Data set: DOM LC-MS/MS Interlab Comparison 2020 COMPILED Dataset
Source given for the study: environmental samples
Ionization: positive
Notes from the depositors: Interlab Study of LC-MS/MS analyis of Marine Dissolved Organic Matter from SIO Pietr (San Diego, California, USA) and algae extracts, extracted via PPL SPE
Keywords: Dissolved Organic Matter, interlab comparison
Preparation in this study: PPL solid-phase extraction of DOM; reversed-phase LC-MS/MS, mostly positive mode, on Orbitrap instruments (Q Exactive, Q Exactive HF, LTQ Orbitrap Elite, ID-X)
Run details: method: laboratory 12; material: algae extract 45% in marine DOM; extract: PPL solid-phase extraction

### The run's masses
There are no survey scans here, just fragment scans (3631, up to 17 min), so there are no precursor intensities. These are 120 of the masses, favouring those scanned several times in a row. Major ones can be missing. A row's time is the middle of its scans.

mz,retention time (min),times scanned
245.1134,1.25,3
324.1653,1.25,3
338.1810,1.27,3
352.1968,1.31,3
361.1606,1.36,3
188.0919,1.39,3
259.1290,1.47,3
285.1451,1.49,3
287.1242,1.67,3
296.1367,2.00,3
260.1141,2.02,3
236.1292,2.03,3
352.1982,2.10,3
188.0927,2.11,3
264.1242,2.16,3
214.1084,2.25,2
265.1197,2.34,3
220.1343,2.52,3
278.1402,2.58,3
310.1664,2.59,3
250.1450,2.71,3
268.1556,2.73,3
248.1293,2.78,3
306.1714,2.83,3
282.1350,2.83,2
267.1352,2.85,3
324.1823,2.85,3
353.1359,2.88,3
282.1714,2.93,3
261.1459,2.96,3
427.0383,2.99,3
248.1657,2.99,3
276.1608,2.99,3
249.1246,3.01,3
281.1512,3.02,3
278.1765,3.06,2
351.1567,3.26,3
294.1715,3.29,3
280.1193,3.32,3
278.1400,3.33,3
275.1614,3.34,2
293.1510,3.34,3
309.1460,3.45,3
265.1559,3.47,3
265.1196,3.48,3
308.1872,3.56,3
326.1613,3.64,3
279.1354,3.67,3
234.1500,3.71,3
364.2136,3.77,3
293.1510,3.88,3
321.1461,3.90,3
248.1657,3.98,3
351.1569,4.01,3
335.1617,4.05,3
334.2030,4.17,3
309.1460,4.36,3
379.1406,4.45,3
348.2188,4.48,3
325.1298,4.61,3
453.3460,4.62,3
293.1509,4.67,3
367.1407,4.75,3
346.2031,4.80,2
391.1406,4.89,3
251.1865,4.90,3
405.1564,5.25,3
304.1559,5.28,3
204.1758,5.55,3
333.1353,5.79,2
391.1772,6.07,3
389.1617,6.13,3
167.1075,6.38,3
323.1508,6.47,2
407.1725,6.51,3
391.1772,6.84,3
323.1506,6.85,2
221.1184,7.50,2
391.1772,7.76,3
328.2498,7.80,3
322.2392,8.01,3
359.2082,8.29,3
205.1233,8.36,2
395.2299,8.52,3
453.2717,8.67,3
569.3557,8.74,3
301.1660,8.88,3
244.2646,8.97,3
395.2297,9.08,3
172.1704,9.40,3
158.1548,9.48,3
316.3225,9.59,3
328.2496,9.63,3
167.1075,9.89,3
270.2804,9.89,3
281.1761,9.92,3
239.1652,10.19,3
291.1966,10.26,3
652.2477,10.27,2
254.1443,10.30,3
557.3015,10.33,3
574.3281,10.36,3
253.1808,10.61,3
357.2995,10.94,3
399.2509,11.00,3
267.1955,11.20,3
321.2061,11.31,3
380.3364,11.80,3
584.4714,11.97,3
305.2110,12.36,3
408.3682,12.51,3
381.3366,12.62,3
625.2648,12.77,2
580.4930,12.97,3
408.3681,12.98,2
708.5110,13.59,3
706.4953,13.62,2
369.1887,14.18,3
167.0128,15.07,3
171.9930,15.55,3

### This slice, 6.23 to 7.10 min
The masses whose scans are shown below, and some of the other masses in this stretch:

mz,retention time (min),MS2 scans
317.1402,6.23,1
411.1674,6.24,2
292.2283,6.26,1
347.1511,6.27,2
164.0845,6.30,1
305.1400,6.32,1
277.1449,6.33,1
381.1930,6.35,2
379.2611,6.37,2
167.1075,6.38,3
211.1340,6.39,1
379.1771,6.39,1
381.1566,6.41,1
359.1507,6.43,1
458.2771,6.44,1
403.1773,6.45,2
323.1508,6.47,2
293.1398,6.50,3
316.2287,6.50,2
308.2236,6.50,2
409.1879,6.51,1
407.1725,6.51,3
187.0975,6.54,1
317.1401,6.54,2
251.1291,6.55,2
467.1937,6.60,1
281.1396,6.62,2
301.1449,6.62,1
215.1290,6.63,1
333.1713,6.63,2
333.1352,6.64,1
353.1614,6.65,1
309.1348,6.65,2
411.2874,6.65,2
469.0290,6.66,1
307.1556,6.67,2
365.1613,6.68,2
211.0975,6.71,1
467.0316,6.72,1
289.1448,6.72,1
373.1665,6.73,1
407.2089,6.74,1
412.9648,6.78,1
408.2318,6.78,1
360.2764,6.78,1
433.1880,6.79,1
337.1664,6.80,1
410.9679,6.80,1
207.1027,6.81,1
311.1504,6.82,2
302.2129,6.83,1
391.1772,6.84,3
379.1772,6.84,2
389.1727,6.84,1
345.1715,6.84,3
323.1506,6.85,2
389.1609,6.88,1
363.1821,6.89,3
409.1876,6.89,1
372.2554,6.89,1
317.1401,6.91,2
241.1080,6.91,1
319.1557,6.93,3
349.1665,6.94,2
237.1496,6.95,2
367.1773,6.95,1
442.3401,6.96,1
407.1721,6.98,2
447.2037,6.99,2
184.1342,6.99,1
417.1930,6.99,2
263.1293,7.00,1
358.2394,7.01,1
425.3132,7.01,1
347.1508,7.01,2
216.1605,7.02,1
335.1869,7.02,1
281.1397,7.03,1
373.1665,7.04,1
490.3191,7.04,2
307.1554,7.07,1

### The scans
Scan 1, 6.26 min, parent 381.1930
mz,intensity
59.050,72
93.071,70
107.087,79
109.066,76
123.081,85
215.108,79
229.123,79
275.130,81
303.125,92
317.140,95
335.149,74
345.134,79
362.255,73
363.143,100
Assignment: Ion C20H29O7+, likely [M+H]+ of C20H28O7; structure open.
Assigned peaks:
317.140 = C18H21O5+
303.125 = C17H19O5+
275.130 = C16H19O4+ (C4H10O3 lost)
229.123 = C15H17O2+ (C5H12O5 lost)
215.108 = C14H15O2+ (C6H14O5 lost)
109.066 = C7H9O+
107.087 = C8H11+
93.071 = C7H9+
59.050 = C3H7O+

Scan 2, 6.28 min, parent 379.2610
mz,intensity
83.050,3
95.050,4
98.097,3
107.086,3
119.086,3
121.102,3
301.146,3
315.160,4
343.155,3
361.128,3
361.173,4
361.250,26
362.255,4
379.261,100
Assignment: Ion formula probably C21H35N2O4+.
Assigned peaks:
379.261 = precursor
361.250 = C21H33N2O3+ (H2O lost)
119.086 = C9H11+
107.086 = C8H11+
98.097 = C6H12N+
95.050 = C6H7O+
83.050 = C5H7O+

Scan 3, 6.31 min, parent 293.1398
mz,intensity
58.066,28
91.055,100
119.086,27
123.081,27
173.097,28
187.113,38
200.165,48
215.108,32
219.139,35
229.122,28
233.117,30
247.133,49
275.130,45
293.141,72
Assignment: The ion is C16H21O5+.
Assigned peaks:
293.141 = precursor
275.130 = C16H19O4+ (H2O lost)
247.133 = C15H19O3+ (CH2O2 lost)
219.139 = C14H19O2+ (C2H2O3 lost)
215.108 = C14H15O2+ (C2H6O3 lost)
187.113 = C13H15O+ (C3H6O4 lost)
173.097 = C12H13O+ (C4H8O4 lost)
119.086 = C9H11+ (C7H10O5 lost)
91.055 = C7H7+

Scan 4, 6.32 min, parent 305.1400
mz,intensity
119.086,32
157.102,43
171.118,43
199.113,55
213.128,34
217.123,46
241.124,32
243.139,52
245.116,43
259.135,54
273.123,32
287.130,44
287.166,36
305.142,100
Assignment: The ion is C17H21O5+.
Assigned peaks:
305.142 = precursor
287.130 = C17H19O4+ (H2O lost)
259.135 = C16H19O3+ (CH2O2 lost)
243.139 = C16H19O2+ (CH2O3 lost)
241.124 = C16H17O2+ (CH2O2 + H2O lost)
217.123 = C14H17O2+ (C3H4O3 lost)
213.128 = C15H17O+ (C2H4O4 lost)
199.113 = C14H15O+ (C3H6O4 lost)
171.118 = C13H15+ (C4H6O5 lost)
157.102 = C12H13+ (C5H8O5 lost)
119.086 = C9H11+ (C8H10O5 lost)

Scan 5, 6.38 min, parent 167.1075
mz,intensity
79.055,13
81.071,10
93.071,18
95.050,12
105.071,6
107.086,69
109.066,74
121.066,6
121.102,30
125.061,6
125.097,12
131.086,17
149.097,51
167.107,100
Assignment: The ion is C10H15O2+.
Assigned peaks:
167.107 = precursor
149.097 = C10H13O+ (H2O lost)
131.086 = C10H11+ (2 H2O lost)
125.097 = C8H13O+ (C2H2O lost)
125.061 = C7H9O2+ (C3H6 lost)
121.066 = C8H9O+ (C2H6O lost)
109.066 = C7H9O+ (C3H6O lost)
107.086 = C8H11+ (C2H4O2 lost)
105.071 = C8H9+ (C2H6O2 lost)
95.050 = C6H7O+ (C4H8O lost)
93.071 = C7H9+ (C3H6O2 lost)
81.071 = C6H9+ (C4H6O2 lost)
79.055 = C6H7+ (C4H8O2 lost)

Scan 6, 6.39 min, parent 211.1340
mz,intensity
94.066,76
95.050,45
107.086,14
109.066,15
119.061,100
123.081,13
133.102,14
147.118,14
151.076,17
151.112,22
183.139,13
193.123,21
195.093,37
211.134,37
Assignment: Ion C12H19O3+, likely [M+H]+ of C12H18O3; structure open.
Assigned peaks:
211.134 = precursor
193.123 = C12H17O2+ (H2O lost)
183.139 = C11H19O2+ (CO lost)
151.112 = C10H15O+ (C2H4O2 lost)
151.076 = C9H11O2+ (C3H8O lost)
147.118 = C11H15+ (CH2O2 + H2O lost)
109.066 = C7H9O+ (C5H10O2 lost)
107.086 = C8H11+ (C4H8O3 lost)
95.050 = C6H7O+ (C6H12O2 lost)

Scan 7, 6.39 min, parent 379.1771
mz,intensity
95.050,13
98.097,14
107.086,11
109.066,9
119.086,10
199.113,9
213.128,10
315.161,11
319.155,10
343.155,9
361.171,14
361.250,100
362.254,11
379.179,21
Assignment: Ion C20H27O7+, likely [M+H]+ of C20H26O7; structure open.

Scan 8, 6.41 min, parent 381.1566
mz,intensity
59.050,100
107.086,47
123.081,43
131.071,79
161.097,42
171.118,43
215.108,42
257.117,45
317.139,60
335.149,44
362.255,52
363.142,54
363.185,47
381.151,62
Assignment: Ion C19H25O8+, likely [M+H]+ of C19H24O8; structure open.
Assigned peaks:
317.139 = C18H21O5+ (CH2O2 + H2O lost)
215.108 = C14H15O2+ (C5H10O6 lost)
171.118 = C13H15+
161.097 = C11H13O+
131.071 = C6H11O3+
107.086 = C8H11+
59.050 = C3H7O+

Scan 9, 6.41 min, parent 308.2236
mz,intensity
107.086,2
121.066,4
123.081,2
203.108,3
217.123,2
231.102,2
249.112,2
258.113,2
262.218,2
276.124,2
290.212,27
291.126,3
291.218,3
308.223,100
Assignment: The ion is C18H30NO3+.
Assigned peaks:
308.223 = precursor
290.212 = C18H28NO2+ (H2O lost)
262.218 = C17H28NO+ (CH2O2 lost)
121.066 = C8H9O+ (C10H21NO2 lost)
107.086 = C8H11+

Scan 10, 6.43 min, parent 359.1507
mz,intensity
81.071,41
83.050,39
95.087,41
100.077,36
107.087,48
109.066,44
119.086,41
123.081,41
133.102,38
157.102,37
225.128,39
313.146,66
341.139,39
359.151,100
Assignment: The ion is C20H23O6+.
Assigned peaks:
359.151 = precursor
341.139 = C20H21O5+ (H2O lost)
313.146 = C19H21O4+ (CH2O2 lost)
225.128 = C16H17O+ (C4H6O5 lost)
157.102 = C12H13+
119.086 = C9H11+
109.066 = C7H9O+
107.087 = C8H11+
95.087 = C7H11+
83.050 = C5H7O+
81.071 = C6H9+

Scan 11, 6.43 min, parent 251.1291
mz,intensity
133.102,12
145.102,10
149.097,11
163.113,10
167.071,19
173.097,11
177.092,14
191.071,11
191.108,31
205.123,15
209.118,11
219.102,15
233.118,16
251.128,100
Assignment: The ion is C14H19O4+.
Assigned peaks:
251.128 = precursor
233.118 = C14H17O3+ (H2O lost)
219.102 = C13H15O3+ (CH4O lost)
209.118 = C12H17O3+ (C2H2O lost)
205.123 = C13H17O2+ (CH2O2 lost)
191.108 = C12H15O2+ (C2H4O2 lost)
191.071 = C11H11O3+ (C3H8O lost)
177.092 = C11H13O2+ (C3H6O2 lost)
173.097 = C12H13O+ (C2H6O3 lost)
167.071 = C9H11O3+ (C5H8O lost)
163.113 = C11H15O+ (C3H4O3 lost)
149.097 = C10H13O+ (C4H6O3 lost)
145.102 = C11H13+ (C3H6O4 lost)

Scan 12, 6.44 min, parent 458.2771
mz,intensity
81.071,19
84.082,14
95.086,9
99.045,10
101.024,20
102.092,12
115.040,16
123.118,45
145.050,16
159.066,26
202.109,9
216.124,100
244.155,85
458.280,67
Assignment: Tentatively CCCOC(=O)CCC(=O)OC1CC(C)(C)N(CCOC(=O)CCC(=O)OC)C(C)(C)C1 (C23H39NO8, [M+H]+). Likely class: Carboxylic acids and derivatives.
Ranked candidates for C23H39NO8 [M+H]+:
CCCOC(=O)CCC(=O)OC1CC(C)(C)N(CCOC(=O)CCC(=O)OC)C(C)(C)C1 (0.61)
none of these (0.39)
Assigned peaks:
458.280 = precursor
244.155 = C12H22NO4+
216.124 = C10H18NO4+
202.109 = C9H16NO4+
159.066 = C7H11O4+
145.050 = C6H9O4+
123.118 = C9H15+
115.040 = C5H7O3+
102.092 = C5H12NO+
101.024 = C4H5O3+
99.045 = C5H7O2+
95.086 = C7H11+
84.082 = C5H10N+
81.071 = C6H9+

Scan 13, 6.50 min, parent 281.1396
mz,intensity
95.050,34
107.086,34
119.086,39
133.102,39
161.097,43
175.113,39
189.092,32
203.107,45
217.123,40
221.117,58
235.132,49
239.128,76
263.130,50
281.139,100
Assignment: Ion C15H21O5+, likely [M+H]+ of C15H20O5; structure open.
Assigned peaks:
281.139 = precursor
263.130 = C15H19O4+ (H2O lost)
239.128 = C13H19O4+ (C2H2O lost)
217.123 = C14H17O2+ (CH2O2 + H2O lost)
203.107 = C13H15O2+ (C2H6O3 lost)
189.092 = C12H13O2+ (C3H8O3 lost)
175.113 = C12H15O+ (C3H6O4 lost)
161.097 = C11H13O+ (C4H8O4 lost)
119.086 = C9H11+ (C6H10O5 lost)
107.086 = C8H11+ (C7H10O5 lost)
95.050 = C6H7O+ (C9H14O4 lost)

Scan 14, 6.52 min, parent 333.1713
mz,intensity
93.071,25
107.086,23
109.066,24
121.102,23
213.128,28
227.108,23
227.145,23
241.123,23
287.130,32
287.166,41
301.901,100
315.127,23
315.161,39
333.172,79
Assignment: Ion C19H25O5+, likely [M+H]+ of C19H24O5; structure open.
Assigned peaks:
333.172 = precursor
315.161 = C19H23O4+ (H2O lost)
287.166 = C18H23O3+ (CH2O2 lost)
287.130 = C17H19O4+ (C2H6O lost)
241.123 = C16H17O2+ (C3H8O3 lost)
227.145 = C16H19O+ (C3H6O4 lost)
227.108 = C15H15O2+ (C4H10O3 lost)
213.128 = C15H17O+ (C4H8O4 lost)
109.066 = C7H9O+
107.086 = C8H11+
93.071 = C7H9+

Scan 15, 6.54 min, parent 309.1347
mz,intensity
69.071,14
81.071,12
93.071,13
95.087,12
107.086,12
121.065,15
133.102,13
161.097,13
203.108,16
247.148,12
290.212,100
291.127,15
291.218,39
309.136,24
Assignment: Ion C16H21O6+, likely [M+H]+ of C16H20O6; structure open.

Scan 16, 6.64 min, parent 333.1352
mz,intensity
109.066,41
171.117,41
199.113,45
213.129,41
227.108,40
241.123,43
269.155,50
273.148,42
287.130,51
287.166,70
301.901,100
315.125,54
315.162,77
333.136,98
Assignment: The ion is C18H21O6+.
Assigned peaks:
333.136 = precursor
315.125 = C18H19O5+ (H2O lost)
287.130 = C17H19O4+ (CH2O2 lost)
241.123 = C16H17O2+ (C2H4O4 lost)
227.108 = C15H15O2+ (C3H6O4 lost)
213.129 = C15H17O+ (C3H4O5 lost)
199.113 = C14H15O+ (C4H6O5 lost)
171.117 = C13H15+ (C5H6O6 lost)
109.066 = C7H9O+

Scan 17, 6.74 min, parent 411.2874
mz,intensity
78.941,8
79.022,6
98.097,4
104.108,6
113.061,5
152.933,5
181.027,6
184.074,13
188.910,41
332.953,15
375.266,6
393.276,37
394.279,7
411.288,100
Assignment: Losses from the precursor: H2O to 393.276, 2 H2O to 375.266. Fragments with one fitting formula: 113.061 C6H9O2+, 104.108 C5H14NO+, 98.097 C6H12N+. Formula: undetermined. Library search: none.

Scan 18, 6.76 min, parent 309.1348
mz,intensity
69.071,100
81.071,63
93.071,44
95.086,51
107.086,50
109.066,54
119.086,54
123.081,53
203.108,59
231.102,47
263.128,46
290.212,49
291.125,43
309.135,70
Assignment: Ion C16H21O6+, likely [M+H]+ of C16H20O6; structure open.
Assigned peaks:
309.135 = precursor
291.125 = C16H19O5+ (H2O lost)
231.102 = C14H15O3+ (C2H6O3 lost)
203.108 = C13H15O2+ (C3H6O4 lost)
119.086 = C9H11+ (C7H10O6 lost)
109.066 = C7H9O+
107.086 = C8H11+
95.086 = C7H11+
93.071 = C7H9+
81.071 = C6H9+
69.071 = C5H9+

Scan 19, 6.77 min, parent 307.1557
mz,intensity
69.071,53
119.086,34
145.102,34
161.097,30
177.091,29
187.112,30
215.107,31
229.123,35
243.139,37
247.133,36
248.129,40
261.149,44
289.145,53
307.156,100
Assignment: Ion C17H23O5+, likely [M+H]+ of C17H22O5; structure open.
Ranked candidates for C17H22O5 [M+H]+:
Tenulin, CC1CC2OC(=O)C3(C)C2C(OC3(C)O)C2(C)C(=O)C=CC12 (0.35)
Arnicolide A, CC(=O)OC1C2C(CC(C)C3C=CC(=O)C31C)OC(=O)C2C (0.06)
none of these (0.59)
Assigned peaks:
307.156 = precursor
289.145 = C17H21O4+ (H2O lost)
261.149 = C16H21O3+ (CH2O2 lost)
243.139 = C16H19O2+ (CH2O2 + H2O lost)
229.123 = C15H17O2+ (C2H6O3 lost)
215.107 = C14H15O2+ (C3H8O3 lost)
187.112 = C13H15O+ (C4H8O4 lost)
177.091 = C11H13O2+ (C6H10O3 lost)
161.097 = C11H13O+ (C6H10O4 lost)
145.102 = C11H13+ (C6H10O5 lost)
119.086 = C9H11+ (C8H12O5 lost)
69.071 = C5H9+

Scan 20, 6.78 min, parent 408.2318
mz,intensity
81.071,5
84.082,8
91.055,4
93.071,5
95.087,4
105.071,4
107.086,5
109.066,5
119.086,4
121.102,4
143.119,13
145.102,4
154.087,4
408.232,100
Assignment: Fragments with one fitting formula: 145.102 C11H13+, 119.086 C9H11+, 109.066 C7H9O+, 107.086 C8H11+, 105.071 C8H9+, 95.087 C7H11+, 93.071 C7H9+, 91.055 C7H7+, 84.082 C5H10N+, 81.071 C6H9+. Formula: undetermined. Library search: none.

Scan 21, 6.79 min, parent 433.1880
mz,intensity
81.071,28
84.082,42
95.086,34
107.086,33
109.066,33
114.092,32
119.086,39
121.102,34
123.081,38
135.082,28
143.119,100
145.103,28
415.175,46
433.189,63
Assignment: Fragments with one fitting formula: 145.103 C11H13+, 143.119 C7H15N2O+, 119.086 C9H11+, 114.092 C6H12NO+, 109.066 C7H9O+, 107.086 C8H11+, 95.086 C7H11+, 84.082 C5H10N+. Formula: undetermined. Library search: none.

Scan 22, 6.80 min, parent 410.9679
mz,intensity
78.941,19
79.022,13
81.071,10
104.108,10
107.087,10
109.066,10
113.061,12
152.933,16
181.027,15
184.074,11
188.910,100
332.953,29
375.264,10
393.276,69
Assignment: Fragments with one fitting formula: 113.061 C6H9O2+, 109.066 C7H9O+, 107.087 C8H11+, 104.108 C5H14NO+, 81.071 C6H9+. Formula: undetermined. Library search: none.

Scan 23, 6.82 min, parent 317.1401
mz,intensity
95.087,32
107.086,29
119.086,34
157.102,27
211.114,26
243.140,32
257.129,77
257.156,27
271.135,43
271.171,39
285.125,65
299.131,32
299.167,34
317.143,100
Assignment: Losses from the precursor: H2O to 299.131, CH2O2 to 271.135, C2H2O3 to 243.140. Fragments with one fitting formula: 157.102 C12H13+, 119.086 C9H11+, 107.086 C8H11+, 95.087 C7H11+. Formula: undetermined. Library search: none.

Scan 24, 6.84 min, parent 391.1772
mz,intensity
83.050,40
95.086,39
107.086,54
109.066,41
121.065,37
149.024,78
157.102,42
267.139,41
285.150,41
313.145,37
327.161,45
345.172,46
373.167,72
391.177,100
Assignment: The ion is C21H27O7+.
Assigned peaks:
391.177 = precursor
373.167 = C21H25O6+ (H2O lost)
345.172 = C20H25O5+ (CH2O2 lost)
327.161 = C20H23O4+ (CH2O2 + H2O lost)
313.145 = C19H21O4+ (C2H6O3 lost)
285.150 = C18H21O3+ (C3H6O4 lost)
267.139 = C18H19O2+ (C3H8O5 lost)
157.102 = C12H13+
149.024 = C8H5O3+
121.065 = C8H9O+
109.066 = C7H9O+
107.086 = C8H11+
95.086 = C7H11+
83.050 = C5H7O+

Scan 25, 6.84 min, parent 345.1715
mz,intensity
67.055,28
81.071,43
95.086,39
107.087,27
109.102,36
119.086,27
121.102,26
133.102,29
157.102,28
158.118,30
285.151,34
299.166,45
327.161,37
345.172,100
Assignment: The ion is C20H25O5+. Possibly formed in the source.
Assigned peaks:
345.172 = precursor
327.161 = C20H23O4+ (H2O lost)
299.166 = C19H23O3+ (CH2O2 lost)
285.151 = C18H21O3+ (C2H4O2 lost)
157.102 = C12H13+ (C8H12O5 lost)
119.086 = C9H11+
109.102 = C8H13+
107.087 = C8H11+
95.086 = C7H11+
81.071 = C6H9+
67.055 = C5H7+

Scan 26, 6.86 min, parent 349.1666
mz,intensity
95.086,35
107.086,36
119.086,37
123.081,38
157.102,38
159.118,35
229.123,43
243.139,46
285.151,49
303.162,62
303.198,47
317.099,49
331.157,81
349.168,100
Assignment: The ion is C19H25O6+.
Assigned peaks:
349.168 = precursor
331.157 = C19H23O5+ (H2O lost)
303.162 = C18H23O4+ (CH2O2 lost)
285.151 = C18H21O3+ (CH2O2 + H2O lost)
243.139 = C16H19O2+ (C3H6O4 lost)
229.123 = C15H17O2+ (C4H8O4 lost)
159.118 = C12H15+ (C7H10O6 lost)
157.102 = C12H13+ (C7H12O6 lost)
119.086 = C9H11+
107.086 = C8H11+
95.086 = C7H11+

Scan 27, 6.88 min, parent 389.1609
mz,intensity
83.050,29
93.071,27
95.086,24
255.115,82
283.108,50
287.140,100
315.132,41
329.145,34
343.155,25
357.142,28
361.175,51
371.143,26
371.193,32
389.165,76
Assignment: Losses from the precursor: CH2O2 to 343.155. Fragments with one fitting formula: 95.086 C7H11+, 93.071 C7H9+, 83.050 C5H7O+. Formula: undetermined. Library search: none.

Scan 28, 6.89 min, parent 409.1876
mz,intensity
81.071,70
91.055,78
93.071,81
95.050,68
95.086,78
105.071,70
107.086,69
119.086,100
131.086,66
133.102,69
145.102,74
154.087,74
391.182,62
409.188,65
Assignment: Ion C21H29O8+, likely [M+H]+ of C21H28O8; structure open.
Assigned peaks:
409.188 = precursor
145.102 = C11H13+
131.086 = C10H11+
119.086 = C9H11+
107.086 = C8H11+
105.071 = C8H9+
95.086 = C7H11+
95.050 = C6H7O+
93.071 = C7H9+
91.055 = C7H7+
81.071 = C6H9+

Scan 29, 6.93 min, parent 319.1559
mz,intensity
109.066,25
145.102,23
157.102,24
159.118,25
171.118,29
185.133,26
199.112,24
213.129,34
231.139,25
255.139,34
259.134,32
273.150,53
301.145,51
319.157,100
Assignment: The ion is C18H23O5+.
Assigned peaks:
319.157 = precursor
301.145 = C18H21O4+ (H2O lost)
273.150 = C17H21O3+ (CH2O2 lost)
259.134 = C16H19O3+ (C2H4O2 lost)
255.139 = C17H19O2+ (CH2O2 + H2O lost)
231.139 = C15H19O2+ (C3H4O3 lost)
213.129 = C15H17O+ (C3H6O4 lost)
199.112 = C14H15O+ (C4H8O4 lost)
185.133 = C14H17+ (C4H6O5 lost)
171.118 = C13H15+ (C5H8O5 lost)
159.118 = C12H15+ (C6H8O5 lost)
157.102 = C12H13+ (C6H10O5 lost)
145.102 = C11H13+ (C7H10O5 lost)
109.066 = C7H9O+

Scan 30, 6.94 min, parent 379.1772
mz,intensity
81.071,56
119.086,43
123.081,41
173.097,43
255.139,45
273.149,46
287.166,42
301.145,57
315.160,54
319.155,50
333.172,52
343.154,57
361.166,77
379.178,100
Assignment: Ion C20H27O7+, likely [M+H]+ of C20H26O7; structure open.
Ranked candidates for C20H26O7 [M+H]+:
CC1COC2C1C13OC4OC(=O)CC45C(C(C)(C)C)CC(OC1=O)C35C2O (0.08)
CC1COC2C1C13OC4(C(C)(C)C)OC(=O)CC45CCC(OC1=O)C35C2O (0.05)
CC1COC2CC34C5CC(C(C)(C)C)C36CC(=O)OC6OC4(C(=O)O5)C12O (0.04)
none of these (0.83)
Assigned peaks:
379.178 = precursor
361.166 = C20H25O6+ (H2O lost)
333.172 = C19H25O5+ (CH2O2 lost)
319.155 = C18H23O5+ (C2H4O2 lost)
315.160 = C19H23O4+ (CH2O2 + H2O lost)
301.145 = C18H21O4+ (C2H6O3 lost)
287.166 = C18H23O3+ (C2H4O4 lost)
273.149 = C17H21O3+ (C3H6O4 lost)
255.139 = C17H19O2+ (C3H8O5 lost)
173.097 = C12H13O+
119.086 = C9H11+
81.071 = C6H9+

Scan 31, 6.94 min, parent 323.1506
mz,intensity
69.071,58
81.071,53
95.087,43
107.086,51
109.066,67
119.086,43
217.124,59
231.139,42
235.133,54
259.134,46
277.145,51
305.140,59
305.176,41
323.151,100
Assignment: Ion C17H23O6+, likely [M+H]+ of C17H22O6; structure open.
Assigned peaks:
323.151 = precursor
305.140 = C17H21O5+ (H2O lost)
277.145 = C16H21O4+ (CH2O2 lost)
259.134 = C16H19O3+ (CH2O2 + H2O lost)
231.139 = C15H19O2+ (C2H4O4 lost)
217.124 = C14H17O2+ (C3H6O4 lost)
119.086 = C9H11+
109.066 = C7H9O+
107.086 = C8H11+
95.087 = C7H11+
81.071 = C6H9+
69.071 = C5H9+

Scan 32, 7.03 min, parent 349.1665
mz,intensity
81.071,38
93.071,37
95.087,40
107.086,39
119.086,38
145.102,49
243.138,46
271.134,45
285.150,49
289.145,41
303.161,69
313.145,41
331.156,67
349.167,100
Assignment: Ion C19H25O6+, likely [M+H]+ of C19H24O6; structure open.
Assigned peaks:
349.167 = precursor
331.156 = C19H23O5+ (H2O lost)
313.145 = C19H21O4+ (2 H2O lost)
303.161 = C18H23O4+ (CH2O2 lost)
289.145 = C17H21O4+ (C2H4O2 lost)
285.150 = C18H21O3+ (CH2O2 + H2O lost)
271.134 = C17H19O3+ (C2H6O3 lost)
243.138 = C16H19O2+ (C3H6O4 lost)
145.102 = C11H13+
119.086 = C9H11+
107.086 = C8H11+
95.087 = C7H11+
93.071 = C7H9+
81.071 = C6H9+

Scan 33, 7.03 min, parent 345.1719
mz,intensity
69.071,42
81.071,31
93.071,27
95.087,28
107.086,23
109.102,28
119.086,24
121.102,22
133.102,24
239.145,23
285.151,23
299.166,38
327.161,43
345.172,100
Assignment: The ion is C20H25O5+.
Assigned peaks:
345.172 = precursor
327.161 = C20H23O4+ (H2O lost)
299.166 = C19H23O3+ (CH2O2 lost)
285.151 = C18H21O3+ (C2H4O2 lost)
239.145 = C17H19O+ (C3H6O4 lost)
119.086 = C9H11+
109.102 = C8H13+
107.086 = C8H11+
95.087 = C7H11+
93.071 = C7H9+
81.071 = C6H9+
69.071 = C5H9+

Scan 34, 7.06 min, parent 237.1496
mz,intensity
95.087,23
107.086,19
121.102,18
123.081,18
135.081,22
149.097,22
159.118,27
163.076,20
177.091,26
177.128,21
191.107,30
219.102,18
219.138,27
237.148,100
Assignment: Level 3: related to the [M+H-2H2O]+ ion of Dihydroartemisinin, CC1CCC2C(C)C(O)OC3OC4(C)CCC1C32OO4, with -C (-12.0000 Da). Ion formula C14H21O3+. The scaffold is a hypothesis.
Assigned peaks:
237.148 = precursor
219.138 = C14H19O2+ (H2O lost)
191.107 = C12H15O2+ (C2H6O lost)
177.128 = C12H17O+ (C2H4O2 lost)
159.118 = C12H15+ (C2H6O3 lost)
149.097 = C10H13O+ (C4H8O2 lost)
107.086 = C8H11+ (C6H10O3 lost)
95.087 = C7H11+ (C7H10O3 lost)

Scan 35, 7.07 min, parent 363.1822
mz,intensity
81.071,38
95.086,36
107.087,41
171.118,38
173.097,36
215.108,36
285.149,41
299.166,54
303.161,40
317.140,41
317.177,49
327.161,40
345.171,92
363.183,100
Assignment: Ion C20H27O6+, likely [M+H]+ of C20H26O6; structure open.
Assigned peaks:
363.183 = precursor
345.171 = C20H25O5+ (H2O lost)
327.161 = C20H23O4+ (2 H2O lost)
317.177 = C19H25O4+ (CH2O2 lost)
317.140 = C18H21O5+ (C2H6O lost)
303.161 = C18H23O4+ (C2H4O2 lost)
299.166 = C19H23O3+ (CH2O2 + H2O lost)
285.149 = C18H21O3+ (C2H6O3 lost)
215.108 = C14H15O2+ (C6H12O4 lost)
173.097 = C12H13O+ (C8H14O5 lost)
171.118 = C13H15+ (C7H12O6 lost)
107.087 = C8H11+
95.086 = C7H11+
81.071 = C6H9+

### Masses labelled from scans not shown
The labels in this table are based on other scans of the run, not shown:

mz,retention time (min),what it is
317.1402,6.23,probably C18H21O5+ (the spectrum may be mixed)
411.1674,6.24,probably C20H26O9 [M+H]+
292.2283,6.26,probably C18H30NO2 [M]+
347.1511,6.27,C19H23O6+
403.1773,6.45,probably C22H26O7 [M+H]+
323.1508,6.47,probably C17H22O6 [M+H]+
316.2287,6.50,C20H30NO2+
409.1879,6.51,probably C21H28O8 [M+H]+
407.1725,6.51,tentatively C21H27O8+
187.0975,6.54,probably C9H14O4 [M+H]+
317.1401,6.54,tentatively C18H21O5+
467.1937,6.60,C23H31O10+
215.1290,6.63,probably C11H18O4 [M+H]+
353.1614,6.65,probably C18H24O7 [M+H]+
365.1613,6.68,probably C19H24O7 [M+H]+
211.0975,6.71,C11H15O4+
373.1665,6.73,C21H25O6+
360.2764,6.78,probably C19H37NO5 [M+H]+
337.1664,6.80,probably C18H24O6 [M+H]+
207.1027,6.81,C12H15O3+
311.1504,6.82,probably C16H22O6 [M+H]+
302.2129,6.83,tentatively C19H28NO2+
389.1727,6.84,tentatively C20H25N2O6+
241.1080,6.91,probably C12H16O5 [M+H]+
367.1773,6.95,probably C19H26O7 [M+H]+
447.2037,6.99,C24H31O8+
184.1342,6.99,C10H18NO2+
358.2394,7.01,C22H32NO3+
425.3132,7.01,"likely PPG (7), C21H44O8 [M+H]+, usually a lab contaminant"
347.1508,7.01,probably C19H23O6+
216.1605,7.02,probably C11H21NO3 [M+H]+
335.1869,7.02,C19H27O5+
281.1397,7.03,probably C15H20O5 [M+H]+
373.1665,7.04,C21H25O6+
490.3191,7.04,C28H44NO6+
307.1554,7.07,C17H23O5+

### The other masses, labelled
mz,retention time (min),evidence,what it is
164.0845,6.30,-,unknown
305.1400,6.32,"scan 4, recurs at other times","C17H21O5+ (perhaps background, or a peak's tail)"
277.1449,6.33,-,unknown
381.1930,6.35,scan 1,probably C20H28O7 [M+H]+
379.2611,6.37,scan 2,tentatively C21H35N2O4+
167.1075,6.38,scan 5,C10H15O2+
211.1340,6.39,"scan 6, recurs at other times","probably C12H18O3 [M+H]+ (perhaps background, or a peak's tail)"
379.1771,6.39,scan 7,probably C20H26O7 [M+H]+
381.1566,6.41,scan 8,probably C19H24O8 [M+H]+
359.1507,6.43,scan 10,C20H23O6+
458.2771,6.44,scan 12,"tentatively CCCOC(=O)CCC(=O)OC1CC(C)(C)N(CCOC(=O)CCC(=O)OC)C(C)(C)C1, C23H39NO8 [M+H]+, usually a lab contaminant"
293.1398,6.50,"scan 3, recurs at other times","C16H21O5+ (perhaps background, or a peak's tail)"
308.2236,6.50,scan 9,C18H30NO3+
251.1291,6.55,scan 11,C14H19O4+
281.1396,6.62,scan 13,probably C15H20O5 [M+H]+
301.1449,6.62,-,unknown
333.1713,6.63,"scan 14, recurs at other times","probably C19H24O5 [M+H]+ (perhaps background, or a peak's tail)"
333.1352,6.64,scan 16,C18H21O6+
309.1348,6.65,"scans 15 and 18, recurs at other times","probably C16H20O6 [M+H]+ (perhaps background, or a peak's tail)"
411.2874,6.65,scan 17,unknown
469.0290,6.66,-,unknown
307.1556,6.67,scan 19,probably C17H22O5 [M+H]+
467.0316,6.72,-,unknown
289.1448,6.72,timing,probably [M+H-H2O]+ of the molecule that gives 307.1556 (C17H22O5)
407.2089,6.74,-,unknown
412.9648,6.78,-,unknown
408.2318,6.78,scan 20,unknown
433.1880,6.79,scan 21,unknown
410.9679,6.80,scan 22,unknown
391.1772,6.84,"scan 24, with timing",probably [M+H-H2O]+ of the molecule that gives 409.1876 (C21H28O8)
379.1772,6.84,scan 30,probably C20H26O7 [M+H]+
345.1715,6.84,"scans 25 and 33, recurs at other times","C20H25O5+ (perhaps background, or a peak's tail)"
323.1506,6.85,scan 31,probably C17H22O6 [M+H]+
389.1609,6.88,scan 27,unknown
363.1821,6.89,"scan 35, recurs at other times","probably C20H26O6 [M+H]+ (perhaps background, or a peak's tail)"
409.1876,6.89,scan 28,probably C21H28O8 [M+H]+
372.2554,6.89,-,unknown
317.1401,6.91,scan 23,unknown
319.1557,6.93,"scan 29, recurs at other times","C18H23O5+ (perhaps background, or a peak's tail)"
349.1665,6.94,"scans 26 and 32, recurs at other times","probably C19H24O6 [M+H]+ (perhaps background, or a peak's tail)"
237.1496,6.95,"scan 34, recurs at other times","C14H21O3+ (perhaps background, or a peak's tail)"
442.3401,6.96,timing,"probably [M+NH4]+ of the molecule that gives 425.3132 (likely PPG (7)), usually a lab contaminant"
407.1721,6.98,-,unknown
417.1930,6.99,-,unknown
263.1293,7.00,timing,probably [M+H-H2O]+ of the molecule that gives 281.1397 (C15H20O5)

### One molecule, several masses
- At 6.67 min, 2 masses probably come from one molecule, C17H22O5: 307.1556 [M+H]+ and 289.1448 [M+H-H2O]+.
- At 6.89 min, 2 masses probably come from one molecule, C21H28O8: 409.1876 [M+H]+ and 391.1772 [M+H-H2O]+.
- At 7.01 min, 2 masses probably come from one molecule, likely PPG (7) (C21H44O8), usually a lab contaminant: 425.3132 [M+H]+ and 442.3401 [M+NH4]+.
- At 7.03 min, 2 masses probably come from one molecule, C15H20O5: 281.1397 [M+H]+ and 263.1293 [M+H-H2O]+.